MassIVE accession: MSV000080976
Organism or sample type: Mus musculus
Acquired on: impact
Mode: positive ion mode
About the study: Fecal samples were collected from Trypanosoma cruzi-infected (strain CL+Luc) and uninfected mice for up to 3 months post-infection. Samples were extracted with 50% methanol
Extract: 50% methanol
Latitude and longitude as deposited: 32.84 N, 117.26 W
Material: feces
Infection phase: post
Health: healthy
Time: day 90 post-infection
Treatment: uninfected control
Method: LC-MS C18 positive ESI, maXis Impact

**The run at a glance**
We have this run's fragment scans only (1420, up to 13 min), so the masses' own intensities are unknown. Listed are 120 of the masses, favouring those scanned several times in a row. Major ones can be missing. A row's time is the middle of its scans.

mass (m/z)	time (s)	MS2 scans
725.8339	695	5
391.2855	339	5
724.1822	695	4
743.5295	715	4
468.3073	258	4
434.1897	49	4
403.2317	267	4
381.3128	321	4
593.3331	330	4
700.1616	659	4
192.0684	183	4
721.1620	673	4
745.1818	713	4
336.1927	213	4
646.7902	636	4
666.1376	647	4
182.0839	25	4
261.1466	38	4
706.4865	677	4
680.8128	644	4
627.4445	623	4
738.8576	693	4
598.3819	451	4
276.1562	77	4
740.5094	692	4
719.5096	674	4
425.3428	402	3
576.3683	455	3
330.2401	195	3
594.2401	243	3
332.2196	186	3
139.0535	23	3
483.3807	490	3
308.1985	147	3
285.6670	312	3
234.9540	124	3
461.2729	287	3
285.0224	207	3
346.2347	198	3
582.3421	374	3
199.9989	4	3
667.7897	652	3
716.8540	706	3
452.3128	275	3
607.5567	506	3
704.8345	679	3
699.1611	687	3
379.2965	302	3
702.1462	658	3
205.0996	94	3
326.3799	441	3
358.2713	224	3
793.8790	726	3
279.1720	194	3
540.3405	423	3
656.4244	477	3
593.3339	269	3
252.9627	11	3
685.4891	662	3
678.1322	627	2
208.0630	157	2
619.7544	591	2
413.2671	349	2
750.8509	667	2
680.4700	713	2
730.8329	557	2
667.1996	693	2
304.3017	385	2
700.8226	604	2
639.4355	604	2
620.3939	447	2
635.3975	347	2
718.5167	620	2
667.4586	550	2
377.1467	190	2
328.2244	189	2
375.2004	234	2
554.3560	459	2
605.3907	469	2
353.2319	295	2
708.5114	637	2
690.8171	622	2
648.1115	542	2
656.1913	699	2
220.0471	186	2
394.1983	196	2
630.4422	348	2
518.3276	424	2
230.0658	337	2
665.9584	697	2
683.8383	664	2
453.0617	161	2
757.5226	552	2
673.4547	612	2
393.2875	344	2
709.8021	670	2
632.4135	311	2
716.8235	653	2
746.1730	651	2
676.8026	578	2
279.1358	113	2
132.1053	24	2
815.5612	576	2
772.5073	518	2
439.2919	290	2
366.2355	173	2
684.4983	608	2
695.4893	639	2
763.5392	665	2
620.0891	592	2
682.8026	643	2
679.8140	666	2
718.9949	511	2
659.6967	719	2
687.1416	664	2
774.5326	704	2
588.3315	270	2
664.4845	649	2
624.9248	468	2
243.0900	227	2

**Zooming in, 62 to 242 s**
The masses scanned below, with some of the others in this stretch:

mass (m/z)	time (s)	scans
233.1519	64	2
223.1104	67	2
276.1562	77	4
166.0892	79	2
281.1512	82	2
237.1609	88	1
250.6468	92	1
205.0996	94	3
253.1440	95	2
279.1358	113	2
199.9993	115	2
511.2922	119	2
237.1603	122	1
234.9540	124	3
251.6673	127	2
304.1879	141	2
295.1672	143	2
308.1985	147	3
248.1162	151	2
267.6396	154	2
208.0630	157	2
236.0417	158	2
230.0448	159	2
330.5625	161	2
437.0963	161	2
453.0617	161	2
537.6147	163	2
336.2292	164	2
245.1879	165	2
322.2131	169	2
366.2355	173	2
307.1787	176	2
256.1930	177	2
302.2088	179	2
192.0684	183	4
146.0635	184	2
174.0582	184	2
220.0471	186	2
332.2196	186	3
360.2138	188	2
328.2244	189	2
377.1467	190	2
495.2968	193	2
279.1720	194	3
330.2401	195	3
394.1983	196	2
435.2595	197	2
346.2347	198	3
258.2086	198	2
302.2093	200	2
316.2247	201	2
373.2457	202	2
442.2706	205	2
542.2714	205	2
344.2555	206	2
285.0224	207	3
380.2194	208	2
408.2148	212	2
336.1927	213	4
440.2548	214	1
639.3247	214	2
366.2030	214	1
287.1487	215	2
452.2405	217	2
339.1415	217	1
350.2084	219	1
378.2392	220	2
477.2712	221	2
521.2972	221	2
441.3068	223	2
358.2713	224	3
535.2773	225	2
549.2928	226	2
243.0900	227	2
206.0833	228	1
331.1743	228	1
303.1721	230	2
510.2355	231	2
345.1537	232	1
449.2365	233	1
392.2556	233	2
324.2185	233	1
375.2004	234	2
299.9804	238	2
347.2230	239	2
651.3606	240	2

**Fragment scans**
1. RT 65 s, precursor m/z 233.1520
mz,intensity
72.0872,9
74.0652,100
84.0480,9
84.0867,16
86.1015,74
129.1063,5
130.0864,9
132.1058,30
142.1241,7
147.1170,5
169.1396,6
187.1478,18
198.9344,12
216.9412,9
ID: Ion formula probably C10H21N2O4+. This scan alone may not settle the call. Much of the strong signal is not assigned to this ion.

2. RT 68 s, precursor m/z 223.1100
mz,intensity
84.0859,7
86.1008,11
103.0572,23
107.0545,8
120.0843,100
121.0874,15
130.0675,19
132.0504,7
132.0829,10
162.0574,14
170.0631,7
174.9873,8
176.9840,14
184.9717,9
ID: No confident formula. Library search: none.

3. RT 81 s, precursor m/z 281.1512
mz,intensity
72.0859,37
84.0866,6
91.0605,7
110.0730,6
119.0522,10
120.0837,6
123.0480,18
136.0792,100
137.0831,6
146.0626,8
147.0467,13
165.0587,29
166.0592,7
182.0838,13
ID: Likely formula C14H20N2O4 ([M+H]+, ion C14H21N2O4+). Much of the strong signal is not assigned to this ion.

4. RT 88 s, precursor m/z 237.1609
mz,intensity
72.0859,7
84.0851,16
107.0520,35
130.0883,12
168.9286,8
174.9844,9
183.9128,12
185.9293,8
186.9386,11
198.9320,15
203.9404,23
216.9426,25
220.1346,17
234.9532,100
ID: Precursor loses NH3 to 220.1346. No confident formula. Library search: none.

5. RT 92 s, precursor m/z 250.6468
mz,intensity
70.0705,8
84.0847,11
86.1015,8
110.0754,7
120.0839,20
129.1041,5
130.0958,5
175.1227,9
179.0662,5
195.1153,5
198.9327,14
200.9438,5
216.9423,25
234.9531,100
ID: Likely inorganic or metal-containing ion.

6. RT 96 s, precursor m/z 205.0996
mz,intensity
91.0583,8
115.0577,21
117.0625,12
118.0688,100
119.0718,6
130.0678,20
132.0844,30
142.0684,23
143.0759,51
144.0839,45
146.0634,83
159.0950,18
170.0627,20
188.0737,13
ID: Likely formula C11H12N2O2 ([M+H]+, ion C11H13N2O2+). Much of the strong signal is not assigned to this ion.

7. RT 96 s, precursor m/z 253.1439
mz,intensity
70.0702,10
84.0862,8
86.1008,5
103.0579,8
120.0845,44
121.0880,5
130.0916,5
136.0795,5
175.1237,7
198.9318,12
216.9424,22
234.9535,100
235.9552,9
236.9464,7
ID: Ion formula probably C14H21O4+. This spectrum alone may not be enough to confirm it. Much of the strong signal is not assigned to this ion.

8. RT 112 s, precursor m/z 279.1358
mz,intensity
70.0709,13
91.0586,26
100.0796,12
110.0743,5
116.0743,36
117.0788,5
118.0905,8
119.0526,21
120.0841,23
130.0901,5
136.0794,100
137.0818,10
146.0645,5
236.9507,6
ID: Ion formula probably C14H19N2O4+. This scan alone may not settle the call. Much of the strong signal is not assigned to this ion.

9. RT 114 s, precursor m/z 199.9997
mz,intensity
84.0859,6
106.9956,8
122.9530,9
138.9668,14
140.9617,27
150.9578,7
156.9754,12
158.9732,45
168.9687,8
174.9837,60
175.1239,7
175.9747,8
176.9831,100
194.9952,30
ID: Likely inorganic or metal-containing ion.

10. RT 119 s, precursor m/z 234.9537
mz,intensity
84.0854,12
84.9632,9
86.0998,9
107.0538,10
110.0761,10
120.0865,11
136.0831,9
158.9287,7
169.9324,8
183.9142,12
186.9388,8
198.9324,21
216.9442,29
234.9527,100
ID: Likely inorganic or metal-containing ion. This scan alone may not settle the call.

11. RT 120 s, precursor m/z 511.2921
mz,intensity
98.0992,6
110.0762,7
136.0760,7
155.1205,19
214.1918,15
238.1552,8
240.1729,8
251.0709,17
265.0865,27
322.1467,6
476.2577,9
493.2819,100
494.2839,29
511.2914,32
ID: Ranked ion formulas (unconfirmed): C28H39N4O5+ 0.20. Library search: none.

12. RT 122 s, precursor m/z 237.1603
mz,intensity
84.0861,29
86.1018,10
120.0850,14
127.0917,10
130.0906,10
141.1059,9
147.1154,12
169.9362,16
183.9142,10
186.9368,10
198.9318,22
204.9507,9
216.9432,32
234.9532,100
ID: Ion formula probably C13H21N2O2+. This spectrum alone may not be enough to confirm it. Much of the strong signal is not assigned to this ion.

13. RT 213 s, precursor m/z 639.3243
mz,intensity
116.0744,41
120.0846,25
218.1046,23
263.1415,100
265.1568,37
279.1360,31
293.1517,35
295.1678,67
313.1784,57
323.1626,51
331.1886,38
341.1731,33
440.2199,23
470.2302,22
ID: Ion formula probably C30H47N4O11+.
Peak formulas, by exact mass:
- 218.1046 C9H16NO5+
- 263.1415 C14H19N2O3+
- 265.1568 C14H21N2O3+
- 279.1360 C14H19N2O4+
- 293.1517 C15H21N2O4+
- 295.1678 C15H23N2O4+
- 313.1784 C15H25N2O5+
- 323.1626 C16H23N2O5+
- 331.1886 C15H27N2O6+
- 341.1731 C16H25N2O6+
Ranked candidates for C30H46N4O11 [M+H]+:
- CC(C)CC(NC(=O)C(NCC(=O)C(O)C(O)C(O)CO)C(C)O)C(=O)NC(Cc1ccccc1)C(=O)N1CCCC1C(=O)O (in silico): 0.14
- other: 0.86

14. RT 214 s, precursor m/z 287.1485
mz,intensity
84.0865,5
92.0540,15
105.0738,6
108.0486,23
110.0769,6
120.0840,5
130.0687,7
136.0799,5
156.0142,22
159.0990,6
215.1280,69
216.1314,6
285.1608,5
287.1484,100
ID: Likely formula C12H24O6 ([M+Na]+, ion C12H24NaO6+). This scan alone may not settle the call.
Peak formulas, by exact mass:
- 215.1280 C9H20NaO4+ (C3H4O2 lost)
- 287.1484 C12H24NaO6+ (precursor)
Ranked candidates for C12H24O6 [M+Na]+:
- 3-[2-[2-(2-propoxyethoxy)ethoxy]ethoxy]propanoic acid, CCCOCCOCCOCCOCCC(=O)O: 0.39
- other: 0.61

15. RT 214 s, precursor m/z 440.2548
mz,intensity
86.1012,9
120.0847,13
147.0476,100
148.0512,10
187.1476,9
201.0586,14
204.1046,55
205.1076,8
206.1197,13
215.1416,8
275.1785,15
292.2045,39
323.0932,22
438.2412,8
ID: Likely formula C25H33N3O4 ([M+H]+, ion C25H34N3O4+).
Peak formulas, by exact mass:
- 204.1046 C12H14NO2+
- 206.1197 C12H16NO2+
- 215.1416 C10H19N2O3+
- 275.1785 C16H23N2O2+
- 292.2045 C16H26N3O2+

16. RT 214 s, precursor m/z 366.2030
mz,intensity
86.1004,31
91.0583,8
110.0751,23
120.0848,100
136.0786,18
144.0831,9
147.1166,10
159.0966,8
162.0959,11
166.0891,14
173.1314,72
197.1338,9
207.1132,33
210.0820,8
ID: Ion formula probably C18H28N3O5+. Much of the strong signal is not assigned to this ion.

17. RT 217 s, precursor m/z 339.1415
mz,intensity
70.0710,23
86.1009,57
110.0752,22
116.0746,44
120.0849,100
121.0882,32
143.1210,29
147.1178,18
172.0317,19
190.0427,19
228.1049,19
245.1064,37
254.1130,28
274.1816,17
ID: No confident formula. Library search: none.

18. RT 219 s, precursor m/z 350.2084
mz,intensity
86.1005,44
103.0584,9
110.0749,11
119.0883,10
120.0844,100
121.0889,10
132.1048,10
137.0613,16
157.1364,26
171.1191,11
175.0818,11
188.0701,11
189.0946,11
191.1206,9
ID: The ion is C18H28N3O4+. Much of the strong signal is not assigned to this ion.

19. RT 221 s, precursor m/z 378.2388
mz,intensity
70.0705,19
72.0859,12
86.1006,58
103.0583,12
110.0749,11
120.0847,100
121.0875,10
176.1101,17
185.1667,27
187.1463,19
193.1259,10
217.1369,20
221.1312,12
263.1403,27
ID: Ion formula probably C20H32N3O4+. Much of the strong signal is not assigned to this ion.

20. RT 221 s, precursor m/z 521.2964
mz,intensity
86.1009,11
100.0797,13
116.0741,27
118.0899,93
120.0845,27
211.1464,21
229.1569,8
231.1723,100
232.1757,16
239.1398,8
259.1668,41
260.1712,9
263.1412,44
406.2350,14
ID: Ion formula probably C26H41N4O7+.
Peak formulas, by exact mass:
- 211.1464 C11H19N2O2+
- 229.1569 C11H21N2O3+
- 231.1723 C11H23N2O3+
- 239.1398 C12H19N2O3+
- 259.1668 C12H23N2O4+
- 263.1412 C14H19N2O3+
- 406.2350 C21H32N3O5+

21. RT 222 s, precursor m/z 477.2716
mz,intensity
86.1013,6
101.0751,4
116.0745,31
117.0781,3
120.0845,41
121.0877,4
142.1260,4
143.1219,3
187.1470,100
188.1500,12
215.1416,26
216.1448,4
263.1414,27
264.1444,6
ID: Likely formula C24H36N4O6 ([M+H]+, ion C24H37N4O6+).
Peak formulas, by exact mass:
- 187.1470 C9H19N2O2+
- 215.1416 C10H19N2O3+
- 263.1414 C14H19N2O3+
Ranked candidates for C24H36N4O6 [M+H]+:
- CCC(C)C(NC(=O)C(N)C(C)O)C(=O)NC(Cc1ccccc1)C(=O)N1CCCC1C(=O)O (in silico): 0.13
- CC(C)CC(NC(=O)C(N)C(C)O)C(=O)NC(Cc1ccccc1)C(=O)N1CCCC1C(=O)O (in silico): 0.08
- other: 0.79

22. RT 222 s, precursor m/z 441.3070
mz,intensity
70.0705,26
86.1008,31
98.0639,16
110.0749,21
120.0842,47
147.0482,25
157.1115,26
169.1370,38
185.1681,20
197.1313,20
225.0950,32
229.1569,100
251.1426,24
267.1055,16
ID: Likely formula C22H40N4O5 ([M+H]+, ion C22H41N4O5+).
Peak formulas, by exact mass:
- 185.1681 C10H21N2O+
- 197.1313 C10H17N2O2+
- 225.0950 C15H13O2+
- 229.1569 C11H21N2O3+
- 251.1426 C13H19N2O3+

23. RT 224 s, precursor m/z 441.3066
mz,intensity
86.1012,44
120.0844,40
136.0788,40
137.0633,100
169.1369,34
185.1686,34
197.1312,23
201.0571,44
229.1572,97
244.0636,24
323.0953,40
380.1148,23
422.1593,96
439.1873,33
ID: Likely formula C22H40N4O5 ([M+H]+, ion C22H41N4O5+). Much of the strong signal is not assigned to this ion.

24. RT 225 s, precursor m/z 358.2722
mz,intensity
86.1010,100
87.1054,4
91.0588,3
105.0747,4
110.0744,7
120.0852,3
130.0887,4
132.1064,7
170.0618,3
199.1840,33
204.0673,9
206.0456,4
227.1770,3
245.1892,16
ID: Ion formula probably C18H36N3O4+. Much of the strong signal is not assigned to this ion.

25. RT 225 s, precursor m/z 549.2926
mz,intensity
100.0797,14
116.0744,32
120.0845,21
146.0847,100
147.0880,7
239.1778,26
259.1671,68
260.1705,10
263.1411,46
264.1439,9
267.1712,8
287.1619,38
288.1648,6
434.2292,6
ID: Ion formula probably C27H41N4O8+.
Peak formulas, by exact mass:
- 239.1778 C13H23N2O2+
- 259.1671 C12H23N2O4+
- 263.1411 C14H19N2O3+
- 267.1712 C14H23N2O3+
- 287.1619 C13H23N2O5+
- 434.2292 C22H32N3O6+

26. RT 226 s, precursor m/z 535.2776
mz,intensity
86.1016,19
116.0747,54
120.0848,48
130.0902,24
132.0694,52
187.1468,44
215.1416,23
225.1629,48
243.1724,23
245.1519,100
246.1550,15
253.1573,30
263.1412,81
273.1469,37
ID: Likely formula C26H38N4O8 ([M+H]+, ion C26H39N4O8+).
Peak formulas, by exact mass:
- 187.1468 C9H19N2O2+
- 215.1416 C10H19N2O3+
- 225.1629 C12H21N2O2+
- 243.1724 C12H23N2O3+
- 245.1519 C11H21N2O4+
- 253.1573 C13H21N2O3+
- 263.1412 C14H19N2O3+
- 273.1469 C12H21N2O5+

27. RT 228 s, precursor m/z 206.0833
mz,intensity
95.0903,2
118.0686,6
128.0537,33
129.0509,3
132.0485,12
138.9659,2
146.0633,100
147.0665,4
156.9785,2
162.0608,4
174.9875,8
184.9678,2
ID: Ion formula probably C11H12NO3+. This scan alone may not settle the call. Much of the strong signal is not assigned to this ion.

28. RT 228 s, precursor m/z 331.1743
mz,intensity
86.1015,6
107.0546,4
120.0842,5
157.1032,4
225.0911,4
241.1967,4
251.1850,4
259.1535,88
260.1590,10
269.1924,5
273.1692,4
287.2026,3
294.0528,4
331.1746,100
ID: Ranked ion formulas (unconfirmed): C20H27O2S+ 0.25. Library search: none.

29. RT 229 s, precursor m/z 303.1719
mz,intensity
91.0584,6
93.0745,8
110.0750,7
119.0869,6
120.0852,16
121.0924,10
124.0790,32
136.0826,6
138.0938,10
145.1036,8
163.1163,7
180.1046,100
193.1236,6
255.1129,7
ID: Likely formula C17H22N2O3 ([M+H]+, ion C17H23N2O3+). This scan alone may not settle the call.
Peak formulas, by exact mass:
- 119.0869 C9H11+
- 138.0938 C8H12NO+
- 145.1036 C11H13+
- 180.1046 C10H14NO2+
- 193.1236 C12H17O2+

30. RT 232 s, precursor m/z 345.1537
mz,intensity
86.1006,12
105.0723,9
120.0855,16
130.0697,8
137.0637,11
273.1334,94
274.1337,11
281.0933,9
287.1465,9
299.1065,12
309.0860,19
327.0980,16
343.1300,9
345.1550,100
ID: No confident formula. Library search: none.

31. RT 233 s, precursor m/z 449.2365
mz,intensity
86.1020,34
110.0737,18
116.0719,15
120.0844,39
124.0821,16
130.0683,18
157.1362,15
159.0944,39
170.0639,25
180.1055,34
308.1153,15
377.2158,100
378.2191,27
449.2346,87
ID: No confident formula. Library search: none.

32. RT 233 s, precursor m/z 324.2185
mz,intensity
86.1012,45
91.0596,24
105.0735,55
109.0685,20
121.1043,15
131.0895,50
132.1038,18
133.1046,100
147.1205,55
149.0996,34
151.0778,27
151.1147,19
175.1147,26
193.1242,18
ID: Ion formula probably C18H30NO4+. Much of the strong signal is not assigned to this ion.

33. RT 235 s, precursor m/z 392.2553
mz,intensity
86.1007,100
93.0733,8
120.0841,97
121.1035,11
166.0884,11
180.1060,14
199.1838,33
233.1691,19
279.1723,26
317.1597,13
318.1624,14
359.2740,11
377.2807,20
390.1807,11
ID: Ion formula probably C21H34N3O4+. This scan alone may not settle the call. Much of the strong signal is not assigned to this ion.

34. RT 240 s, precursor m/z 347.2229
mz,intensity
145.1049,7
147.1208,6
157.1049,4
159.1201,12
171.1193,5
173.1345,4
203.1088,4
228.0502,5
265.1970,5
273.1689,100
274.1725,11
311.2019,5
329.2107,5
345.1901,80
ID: The ion is C21H31O4+. This scan alone may not settle the call. Much of the strong signal is not assigned to this ion.

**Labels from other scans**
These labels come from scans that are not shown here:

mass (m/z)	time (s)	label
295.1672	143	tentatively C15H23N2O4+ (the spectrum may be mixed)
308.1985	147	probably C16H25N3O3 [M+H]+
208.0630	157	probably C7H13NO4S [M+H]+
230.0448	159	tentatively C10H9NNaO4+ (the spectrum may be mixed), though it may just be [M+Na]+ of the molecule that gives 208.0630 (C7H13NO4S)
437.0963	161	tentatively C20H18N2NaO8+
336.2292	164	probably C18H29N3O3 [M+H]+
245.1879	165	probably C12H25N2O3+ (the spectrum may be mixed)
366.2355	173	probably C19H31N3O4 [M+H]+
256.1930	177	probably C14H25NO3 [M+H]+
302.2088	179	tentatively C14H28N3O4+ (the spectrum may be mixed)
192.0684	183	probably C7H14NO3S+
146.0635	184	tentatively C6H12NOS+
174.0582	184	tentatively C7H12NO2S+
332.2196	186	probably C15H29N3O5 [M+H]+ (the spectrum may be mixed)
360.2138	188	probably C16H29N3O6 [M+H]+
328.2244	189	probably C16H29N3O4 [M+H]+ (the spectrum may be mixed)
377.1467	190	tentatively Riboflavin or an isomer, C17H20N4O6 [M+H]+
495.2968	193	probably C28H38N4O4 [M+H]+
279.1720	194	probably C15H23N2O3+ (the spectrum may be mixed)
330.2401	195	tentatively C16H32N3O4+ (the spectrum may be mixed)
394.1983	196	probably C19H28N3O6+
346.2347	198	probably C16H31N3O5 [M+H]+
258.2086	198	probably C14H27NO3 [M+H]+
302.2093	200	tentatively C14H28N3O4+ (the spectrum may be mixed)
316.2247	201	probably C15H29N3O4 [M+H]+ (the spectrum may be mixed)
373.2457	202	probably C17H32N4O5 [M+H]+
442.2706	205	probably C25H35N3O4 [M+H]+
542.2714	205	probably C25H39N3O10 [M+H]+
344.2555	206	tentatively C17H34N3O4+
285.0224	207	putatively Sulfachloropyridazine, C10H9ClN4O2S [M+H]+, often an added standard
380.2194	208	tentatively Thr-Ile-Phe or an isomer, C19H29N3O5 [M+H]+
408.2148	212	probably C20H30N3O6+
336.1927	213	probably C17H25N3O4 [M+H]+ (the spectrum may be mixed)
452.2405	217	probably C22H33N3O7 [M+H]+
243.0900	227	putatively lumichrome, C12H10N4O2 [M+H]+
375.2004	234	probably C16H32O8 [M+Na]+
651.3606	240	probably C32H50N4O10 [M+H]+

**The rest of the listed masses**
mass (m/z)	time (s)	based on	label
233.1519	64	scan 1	tentatively C10H21N2O4+ (the spectrum may be mixed)
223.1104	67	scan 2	unassigned
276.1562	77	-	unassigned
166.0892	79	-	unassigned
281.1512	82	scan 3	probably C14H20N2O4 [M+H]+ (the spectrum may be mixed)
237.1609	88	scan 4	unassigned
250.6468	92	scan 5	probably an inorganic or metal-containing ion
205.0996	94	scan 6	probably C11H12N2O2 [M+H]+ (the spectrum may be mixed)
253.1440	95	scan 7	tentatively C14H21O4+ (the spectrum may be mixed)
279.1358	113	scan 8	tentatively C14H19N2O4+ (the spectrum may be mixed)
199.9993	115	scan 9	probably an inorganic or metal-containing ion
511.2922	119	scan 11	unassigned
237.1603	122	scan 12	tentatively C13H21N2O2+ (the spectrum may be mixed)
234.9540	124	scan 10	probably an inorganic or metal-containing ion
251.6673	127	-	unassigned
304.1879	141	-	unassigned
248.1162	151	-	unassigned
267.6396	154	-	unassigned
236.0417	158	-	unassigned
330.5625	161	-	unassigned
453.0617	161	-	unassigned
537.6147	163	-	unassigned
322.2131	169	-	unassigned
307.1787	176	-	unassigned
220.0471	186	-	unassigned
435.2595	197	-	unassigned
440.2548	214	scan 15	probably C25H33N3O4 [M+H]+
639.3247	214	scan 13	tentatively C30H47N4O11+
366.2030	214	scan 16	tentatively C18H28N3O5+ (the spectrum may be mixed)
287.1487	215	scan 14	probably C12H24O6 [M+Na]+
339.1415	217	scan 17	unassigned
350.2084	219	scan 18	probably C18H28N3O4+ (the spectrum may be mixed)
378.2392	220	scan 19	tentatively C20H32N3O4+ (the spectrum may be mixed)
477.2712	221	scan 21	probably C24H36N4O6 [M+H]+
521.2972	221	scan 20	tentatively C26H41N4O7+
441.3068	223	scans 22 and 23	probably C22H40N4O5 [M+H]+
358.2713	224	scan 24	tentatively C18H36N3O4+ (the spectrum may be mixed)
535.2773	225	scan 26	probably C26H38N4O8 [M+H]+
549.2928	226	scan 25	tentatively C27H41N4O8+
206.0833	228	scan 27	tentatively C11H12NO3+ (the spectrum may be mixed)
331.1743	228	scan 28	unassigned
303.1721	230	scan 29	probably C17H22N2O3 [M+H]+
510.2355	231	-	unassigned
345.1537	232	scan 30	unassigned
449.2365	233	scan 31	unassigned
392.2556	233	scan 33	tentatively C21H34N3O4+ (the spectrum may be mixed)
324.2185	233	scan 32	tentatively C18H30NO4+ (the spectrum may be mixed)
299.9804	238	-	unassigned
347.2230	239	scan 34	probably C21H31O4+ (the spectrum may be mixed)